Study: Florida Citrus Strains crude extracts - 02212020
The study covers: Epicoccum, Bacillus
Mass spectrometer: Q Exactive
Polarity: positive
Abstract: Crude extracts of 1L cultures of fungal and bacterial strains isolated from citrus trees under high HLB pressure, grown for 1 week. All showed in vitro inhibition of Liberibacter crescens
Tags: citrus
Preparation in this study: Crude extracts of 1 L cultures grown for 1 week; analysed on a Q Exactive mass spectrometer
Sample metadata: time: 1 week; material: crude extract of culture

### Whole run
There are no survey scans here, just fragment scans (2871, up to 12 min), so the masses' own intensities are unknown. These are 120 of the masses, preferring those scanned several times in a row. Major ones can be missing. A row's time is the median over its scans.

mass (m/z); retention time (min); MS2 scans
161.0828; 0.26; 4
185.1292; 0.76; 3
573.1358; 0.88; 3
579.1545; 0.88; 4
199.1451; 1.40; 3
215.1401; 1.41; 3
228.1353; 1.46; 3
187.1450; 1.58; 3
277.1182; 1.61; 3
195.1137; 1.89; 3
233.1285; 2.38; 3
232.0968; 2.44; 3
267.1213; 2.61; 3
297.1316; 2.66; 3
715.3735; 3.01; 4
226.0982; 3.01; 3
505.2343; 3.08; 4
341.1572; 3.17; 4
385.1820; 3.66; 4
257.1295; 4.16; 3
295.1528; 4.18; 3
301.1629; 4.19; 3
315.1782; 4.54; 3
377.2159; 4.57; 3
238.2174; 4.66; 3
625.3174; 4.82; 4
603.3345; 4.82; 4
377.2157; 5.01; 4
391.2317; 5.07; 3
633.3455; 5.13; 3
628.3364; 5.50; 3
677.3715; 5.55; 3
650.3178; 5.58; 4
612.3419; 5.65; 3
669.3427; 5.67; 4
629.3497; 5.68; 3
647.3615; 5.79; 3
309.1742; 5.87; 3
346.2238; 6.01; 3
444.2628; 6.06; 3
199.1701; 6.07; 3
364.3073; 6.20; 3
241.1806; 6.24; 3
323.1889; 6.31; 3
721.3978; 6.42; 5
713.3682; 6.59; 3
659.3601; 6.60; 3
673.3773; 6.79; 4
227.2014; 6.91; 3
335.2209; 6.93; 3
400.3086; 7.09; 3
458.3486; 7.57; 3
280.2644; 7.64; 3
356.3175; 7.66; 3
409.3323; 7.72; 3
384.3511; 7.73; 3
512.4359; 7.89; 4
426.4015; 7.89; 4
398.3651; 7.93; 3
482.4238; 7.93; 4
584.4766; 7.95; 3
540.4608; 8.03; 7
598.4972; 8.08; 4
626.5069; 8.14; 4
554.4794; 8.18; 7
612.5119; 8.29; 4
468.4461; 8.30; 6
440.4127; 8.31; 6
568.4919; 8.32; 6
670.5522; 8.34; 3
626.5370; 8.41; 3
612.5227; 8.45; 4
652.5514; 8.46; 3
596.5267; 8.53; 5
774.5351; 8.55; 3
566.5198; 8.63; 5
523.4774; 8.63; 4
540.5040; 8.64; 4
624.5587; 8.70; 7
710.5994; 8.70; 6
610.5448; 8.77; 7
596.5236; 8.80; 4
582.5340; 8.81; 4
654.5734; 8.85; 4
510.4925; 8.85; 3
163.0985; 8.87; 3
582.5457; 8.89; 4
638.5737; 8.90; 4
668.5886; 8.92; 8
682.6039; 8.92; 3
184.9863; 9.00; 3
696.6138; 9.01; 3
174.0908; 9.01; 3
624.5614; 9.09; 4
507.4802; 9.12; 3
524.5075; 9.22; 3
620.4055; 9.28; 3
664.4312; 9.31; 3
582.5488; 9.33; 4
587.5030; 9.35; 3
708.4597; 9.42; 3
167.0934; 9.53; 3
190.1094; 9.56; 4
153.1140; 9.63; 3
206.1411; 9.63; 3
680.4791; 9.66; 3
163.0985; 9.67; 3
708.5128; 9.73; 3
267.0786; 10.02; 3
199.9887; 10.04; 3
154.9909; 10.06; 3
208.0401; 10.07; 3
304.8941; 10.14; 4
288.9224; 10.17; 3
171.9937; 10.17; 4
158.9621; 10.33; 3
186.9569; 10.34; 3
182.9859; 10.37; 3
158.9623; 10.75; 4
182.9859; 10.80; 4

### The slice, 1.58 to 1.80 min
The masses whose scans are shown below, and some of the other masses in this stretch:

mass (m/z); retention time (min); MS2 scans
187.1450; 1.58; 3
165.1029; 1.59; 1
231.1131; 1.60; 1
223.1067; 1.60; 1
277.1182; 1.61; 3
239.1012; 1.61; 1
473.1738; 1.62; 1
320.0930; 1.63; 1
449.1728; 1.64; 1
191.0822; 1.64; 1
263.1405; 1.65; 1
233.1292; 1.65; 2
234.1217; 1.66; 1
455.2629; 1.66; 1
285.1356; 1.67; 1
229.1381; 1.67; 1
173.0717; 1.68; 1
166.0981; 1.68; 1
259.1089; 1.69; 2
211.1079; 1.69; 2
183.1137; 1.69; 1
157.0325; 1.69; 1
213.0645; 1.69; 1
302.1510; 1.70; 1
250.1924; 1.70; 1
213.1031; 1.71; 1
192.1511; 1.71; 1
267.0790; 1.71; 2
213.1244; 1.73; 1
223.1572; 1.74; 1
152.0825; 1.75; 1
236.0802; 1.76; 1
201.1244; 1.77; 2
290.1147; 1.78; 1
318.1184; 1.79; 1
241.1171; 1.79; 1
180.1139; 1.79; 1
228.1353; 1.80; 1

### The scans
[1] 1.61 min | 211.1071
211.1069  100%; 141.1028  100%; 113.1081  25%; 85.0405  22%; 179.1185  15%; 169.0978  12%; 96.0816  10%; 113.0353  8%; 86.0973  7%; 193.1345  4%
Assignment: Mass differences fit C2H2O to 169.0978. Fragments with one fitting formula: 169.0978 C8H13N2O2+, 141.1028 C7H13N2O+, 113.1081 C6H13N2+, 113.0353 C4H5N2O2+, 96.0816 C6H10N+, 86.0973 C5H12N+, 85.0405 C3H5N2O+. No formula scored well. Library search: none.

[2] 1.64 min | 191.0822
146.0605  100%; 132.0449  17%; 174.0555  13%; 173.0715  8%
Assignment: Ion formula C10H11N2O2+; adduct and structure open. Estimated probability 1.00.
Peak formulas, by exact mass: 132.0449 C8H6NO+ loss of C2H5NO; 146.0605 C9H8NO+ loss of CH3NO; 173.0715 C10H9N2O+ loss of H2O; 174.0555 C10H8NO2+ loss of NH3
Structure candidates for C10H10N2O2 [M+H]+, most likely first: 2-(2-hydroxy-3H-indol-3-yl)acetamide, NC(=O)CC1C(O)=Nc2ccccc21: 18%; 2-hydroxy-3,4-dihydroquinoline-4-carboxamide, NC(=O)C1CC(O)=Nc2ccccc21: 5%; none of these: 77%

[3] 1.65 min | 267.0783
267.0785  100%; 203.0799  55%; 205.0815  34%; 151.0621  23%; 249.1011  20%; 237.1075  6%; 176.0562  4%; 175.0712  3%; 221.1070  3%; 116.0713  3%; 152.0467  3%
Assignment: Ion formula C10H16N2NaO3S+; adduct and structure open. Another ion of the same compound would help confirm this.

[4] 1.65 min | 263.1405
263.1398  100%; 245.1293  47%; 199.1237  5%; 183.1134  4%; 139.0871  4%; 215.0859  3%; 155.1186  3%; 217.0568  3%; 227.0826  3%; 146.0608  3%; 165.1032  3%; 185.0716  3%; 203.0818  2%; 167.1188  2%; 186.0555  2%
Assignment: Ion formula probably C14H19N2O3+. Estimated probability 0.79.
Peak formulas, by exact mass: 139.0871 C7H11N2O+ loss of C7H8O2; 146.0608 C9H8NO+ loss of C5H11NO2; 155.1186 C8H15N2O+ loss of C6H4O2; 165.1032 C9H13N2O+ loss of C5H6O2; 167.1188 C9H15N2O+ loss of C5H4O2; 183.1134 C9H15N2O2+ loss of C5H4O; 185.0716 C11H9N2O+; 186.0555 C11H8NO2+; 199.1237 C13H15N2+ loss of CH2O2 + H2O; 203.0818 C11H11N2O2+ loss of C3H8O; 245.1293 C14H17N2O2+ loss of H2O; 263.1398 C14H19N2O3+ (precursor)

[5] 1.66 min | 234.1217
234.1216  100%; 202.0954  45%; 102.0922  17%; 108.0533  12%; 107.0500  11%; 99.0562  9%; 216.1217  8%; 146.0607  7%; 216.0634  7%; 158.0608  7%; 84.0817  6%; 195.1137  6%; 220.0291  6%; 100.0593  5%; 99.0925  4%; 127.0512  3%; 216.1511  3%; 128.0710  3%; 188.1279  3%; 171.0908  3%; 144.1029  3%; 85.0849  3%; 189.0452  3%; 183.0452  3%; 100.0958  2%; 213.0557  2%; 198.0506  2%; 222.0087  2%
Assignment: Mass differences fit CH4O to 202.0954. Fragments with one fitting formula: 144.1029 C7H14NO2+, 128.0710 C6H10NO2+, 127.0512 C5H7N2O2+, 107.0500 C7H7O+, 102.0922 C5H12NO+, 99.0925 C5H11N2+, 99.0562 C4H7N2O+, 84.0817 C5H10N+. No formula scored well. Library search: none.

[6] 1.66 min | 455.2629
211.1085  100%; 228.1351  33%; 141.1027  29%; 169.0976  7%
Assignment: Ion formula probably C20H35N6O6+. Estimated probability 0.86.
Peak formulas, by exact mass: 141.1027 C7H13N2O+; 169.0976 C8H13N2O2+; 211.1085 C10H15N2O3+; 228.1351 C10H18N3O3+
Structure candidates for C10H17N3O3 [2M+H]+, most likely first: CC(C)CC1NC(=O)C(CC(N)=O)NC1=O: 11%; none of these: 89%

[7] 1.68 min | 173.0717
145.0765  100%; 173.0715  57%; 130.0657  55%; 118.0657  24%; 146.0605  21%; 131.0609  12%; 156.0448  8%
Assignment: Ion formula C10H9N2O+; adduct and structure open. Estimated probability 1.00.
Peak formulas, by exact mass: 118.0657 C8H8N+ loss of C2HNO; 130.0657 C9H8N+ loss of HNCO; 131.0609 C8H7N2+ loss of C2H2O; 145.0765 C9H9N2+ loss of CO; 146.0605 C9H8NO+ loss of HCN; 156.0448 C10H6NO+ loss of NH3; 173.0715 C10H9N2O+ (precursor)

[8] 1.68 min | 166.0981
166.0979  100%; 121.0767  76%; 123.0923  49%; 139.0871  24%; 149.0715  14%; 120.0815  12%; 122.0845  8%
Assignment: Likely formula C8H11N3O ([M+H]+, ion C8H12N3O+). Estimated probability 0.90.
Peak formulas, by exact mass: 121.0767 C7H9N2+ loss of CH3NO; 122.0845 C7H10N2+•; 123.0923 C7H11N2+ loss of HNCO; 139.0871 C7H11N2O+ loss of HCN; 149.0715 C8H9N2O+ loss of NH3; 166.0979 C8H12N3O+ (precursor)

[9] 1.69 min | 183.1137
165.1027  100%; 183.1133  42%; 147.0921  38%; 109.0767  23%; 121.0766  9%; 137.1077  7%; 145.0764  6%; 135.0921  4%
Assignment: Ion formula C9H15N2O2+; adduct and structure open. Estimated probability 0.98.
Peak formulas, by exact mass: 109.0767 C6H9N2+ loss of C3H6O2; 121.0766 C7H9N2+ loss of C2H6O2; 135.0921 C8H11N2+ loss of CH4O2; 137.1077 C8H13N2+ loss of CH2O2; 147.0921 C9H11N2+ loss of 2 H2O; 165.1027 C9H13N2O+ loss of H2O; 183.1133 C9H15N2O2+ (precursor)

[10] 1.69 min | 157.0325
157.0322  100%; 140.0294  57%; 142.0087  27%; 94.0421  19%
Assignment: Likely formula C7H8O2S ([M+H]+, ion C7H9O2S+). Estimated probability 0.96.
Peak formulas, by exact mass: 94.0421 C6H6O+•; 140.0294 C7H8OS+•; 142.0087 C6H6O2S+•; 157.0322 C7H9O2S+ (precursor)
Structure candidates for C7H8O2S [M+H]+, most likely first: 4-(methylsulfinyl)phenol, CS(=O)c1ccc(O)cc1: 43%; 3-methylsulfinylphenol, CS(=O)c1cccc(O)c1: 4%; none of these: 53%

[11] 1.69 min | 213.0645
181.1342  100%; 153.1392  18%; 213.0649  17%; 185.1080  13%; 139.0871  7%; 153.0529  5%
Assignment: Ion formula C10H10N2NaO2+; adduct and structure open. Another ion of the same compound would help confirm this.

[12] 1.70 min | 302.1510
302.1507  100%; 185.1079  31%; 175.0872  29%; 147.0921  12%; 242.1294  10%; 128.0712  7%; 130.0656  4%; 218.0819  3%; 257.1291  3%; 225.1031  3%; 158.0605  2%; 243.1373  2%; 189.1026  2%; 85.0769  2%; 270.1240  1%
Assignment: Likely formula C16H19N3O3 ([M+H]+, ion C16H20N3O3+). Estimated probability 0.75.
Peak formulas, by exact mass: 85.0769 C4H9N2+; 128.0712 C6H10NO2+ loss of C10H10N2O; 130.0656 C9H8N+ loss of C7H12N2O3; 147.0921 C9H11N2+ loss of C7H9NO3; 158.0605 C10H8NO+ loss of C6H12N2O2; 175.0872 C10H11N2O+ loss of C6H9NO2; 185.1079 C12H13N2+ loss of C4H7NO3; 189.1026 C11H13N2O+ loss of C5H7NO2; 218.0819 C12H12NO3+ loss of C4H8N2; 225.1031 C14H13N2O+ loss of C2H7NO2; 242.1294 C14H16N3O+ loss of C2H4O2; 257.1291 C15H17N2O2+ loss of CH3NO; 270.1240 C15H16N3O2+ loss of CH4O; 302.1507 C16H20N3O3+ (precursor)

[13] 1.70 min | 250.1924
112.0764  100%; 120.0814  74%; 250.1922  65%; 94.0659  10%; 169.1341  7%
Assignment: Ion formula C14H24N3O+; adduct and structure open. Estimated probability 0.96.
Peak formulas, by exact mass: 94.0659 C6H8N+ loss of C8H16N2O; 112.0764 C6H10NO+ loss of C8H14N2; 120.0814 C8H10N+ loss of C6H14N2O; 169.1341 C9H17N2O+ loss of C5H7N; 250.1922 C14H24N3O+ (precursor)

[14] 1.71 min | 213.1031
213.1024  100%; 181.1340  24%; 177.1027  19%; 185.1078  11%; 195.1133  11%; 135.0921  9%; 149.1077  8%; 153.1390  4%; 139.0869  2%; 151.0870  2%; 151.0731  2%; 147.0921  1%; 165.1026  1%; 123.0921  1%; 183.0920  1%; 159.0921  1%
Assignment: Ion formula probably C13H13N2O+.

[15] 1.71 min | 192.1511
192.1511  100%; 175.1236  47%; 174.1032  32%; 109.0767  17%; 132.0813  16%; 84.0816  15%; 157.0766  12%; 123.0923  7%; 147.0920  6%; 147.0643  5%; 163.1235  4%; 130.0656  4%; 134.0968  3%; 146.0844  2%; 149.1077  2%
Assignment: Likely formula C11H17N3 ([M+H]+, ion C11H18N3+). Estimated probability 0.91.
Peak formulas, by exact mass: 84.0816 C5H10N+ loss of C6H8N2; 109.0767 C6H9N2+ loss of C5H9N; 123.0923 C7H11N2+ loss of C4H7N; 132.0813 C9H10N+ loss of C2H8N2; 134.0968 C9H12N+ loss of C2H6N2; 147.0920 C9H11N2+ loss of C2H7N; 149.1077 C9H13N2+ loss of C2H5N; 163.1235 C10H15N2+ loss of CH3N; 175.1236 C11H15N2+ loss of NH3; 192.1511 C11H18N3+ (precursor)

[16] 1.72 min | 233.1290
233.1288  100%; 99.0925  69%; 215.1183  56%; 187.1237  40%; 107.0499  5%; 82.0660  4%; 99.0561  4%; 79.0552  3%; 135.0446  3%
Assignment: Likely formula C13H16N2O2 ([M+H]+, ion C13H17N2O2+). Estimated probability 0.84.
Peak formulas, by exact mass: 79.0552 C6H7+ loss of C7H10N2O2; 82.0660 C5H8N+ loss of C8H9NO2; 99.0561 C4H7N2O+ loss of C9H10O; 99.0925 C5H11N2+ loss of C8H6O2; 107.0499 C7H7O+ loss of C6H10N2O; 135.0446 C8H7O2+ loss of C5H10N2; 187.1237 C12H15N2+ loss of CH2O2; 215.1183 C13H15N2O+ loss of H2O; 233.1288 C13H17N2O2+ (precursor)

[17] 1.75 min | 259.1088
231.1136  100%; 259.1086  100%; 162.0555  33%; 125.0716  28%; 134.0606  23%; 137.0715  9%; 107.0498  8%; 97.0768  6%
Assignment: Ion formula C14H15N2O3+; adduct and structure open. Estimated probability 1.00.
Peak formulas, by exact mass: 97.0768 C5H9N2+ loss of C9H6O3; 107.0498 C7H7O+ loss of C7H8N2O2; 125.0716 C6H9N2O+ loss of C8H6O2; 134.0606 C8H8NO+ loss of C6H7NO2; 137.0715 C7H9N2O+ loss of C7H6O2; 162.0555 C9H8NO2+ loss of C5H7NO; 231.1136 C13H15N2O2+ loss of CO; 259.1086 C14H15N2O3+ (precursor)

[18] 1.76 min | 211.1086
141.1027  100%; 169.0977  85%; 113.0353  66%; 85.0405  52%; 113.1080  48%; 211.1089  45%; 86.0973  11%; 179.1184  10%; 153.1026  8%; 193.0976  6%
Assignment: Ion formula C10H15N2O3+; adduct and structure open. Estimated probability 0.94.
Peak formulas, by exact mass: 85.0405 C3H5N2O+ loss of C7H10O2; 86.0973 C5H12N+ loss of C5H3NO3; 113.0353 C4H5N2O2+ loss of C6H10O; 113.1080 C6H13N2+ loss of C4H2O3; 141.1027 C7H13N2O+ loss of C3H2O2; 153.1026 C8H13N2O+ loss of C2H2O2; 169.0977 C8H13N2O2+ loss of C2H2O; 193.0976 C10H13N2O2+ loss of H2O; 211.1089 C10H15N2O3+ (precursor)

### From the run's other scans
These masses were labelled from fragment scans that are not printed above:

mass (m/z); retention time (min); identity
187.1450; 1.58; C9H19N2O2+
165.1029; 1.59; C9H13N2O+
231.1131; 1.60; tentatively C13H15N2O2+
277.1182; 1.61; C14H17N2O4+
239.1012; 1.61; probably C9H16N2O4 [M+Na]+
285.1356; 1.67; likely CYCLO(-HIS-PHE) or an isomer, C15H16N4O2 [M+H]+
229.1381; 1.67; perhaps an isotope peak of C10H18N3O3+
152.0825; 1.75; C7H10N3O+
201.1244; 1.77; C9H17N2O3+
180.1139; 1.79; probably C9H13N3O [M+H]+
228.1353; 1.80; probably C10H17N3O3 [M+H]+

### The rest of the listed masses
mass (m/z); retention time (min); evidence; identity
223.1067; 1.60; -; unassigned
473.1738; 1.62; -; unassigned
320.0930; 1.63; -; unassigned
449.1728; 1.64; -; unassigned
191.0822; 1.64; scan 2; C10H11N2O2+
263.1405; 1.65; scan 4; tentatively C14H19N2O3+
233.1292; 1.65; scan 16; probably C13H16N2O2 [M+H]+
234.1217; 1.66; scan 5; unassigned
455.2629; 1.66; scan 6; tentatively C20H35N6O6+
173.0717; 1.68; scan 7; C10H9N2O+
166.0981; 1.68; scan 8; probably C8H11N3O [M+H]+
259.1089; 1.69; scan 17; C14H15N2O3+
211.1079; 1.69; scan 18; C10H15N2O3+
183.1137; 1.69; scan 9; C9H15N2O2+
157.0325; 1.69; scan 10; probably C7H8O2S [M+H]+
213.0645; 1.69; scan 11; probably C10H10N2NaO2+
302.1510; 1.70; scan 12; probably C16H19N3O3 [M+H]+
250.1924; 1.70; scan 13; C14H24N3O+
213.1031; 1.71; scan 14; tentatively C13H13N2O+
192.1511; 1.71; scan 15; probably C11H17N3 [M+H]+
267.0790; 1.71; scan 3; probably C10H16N2NaO3S+
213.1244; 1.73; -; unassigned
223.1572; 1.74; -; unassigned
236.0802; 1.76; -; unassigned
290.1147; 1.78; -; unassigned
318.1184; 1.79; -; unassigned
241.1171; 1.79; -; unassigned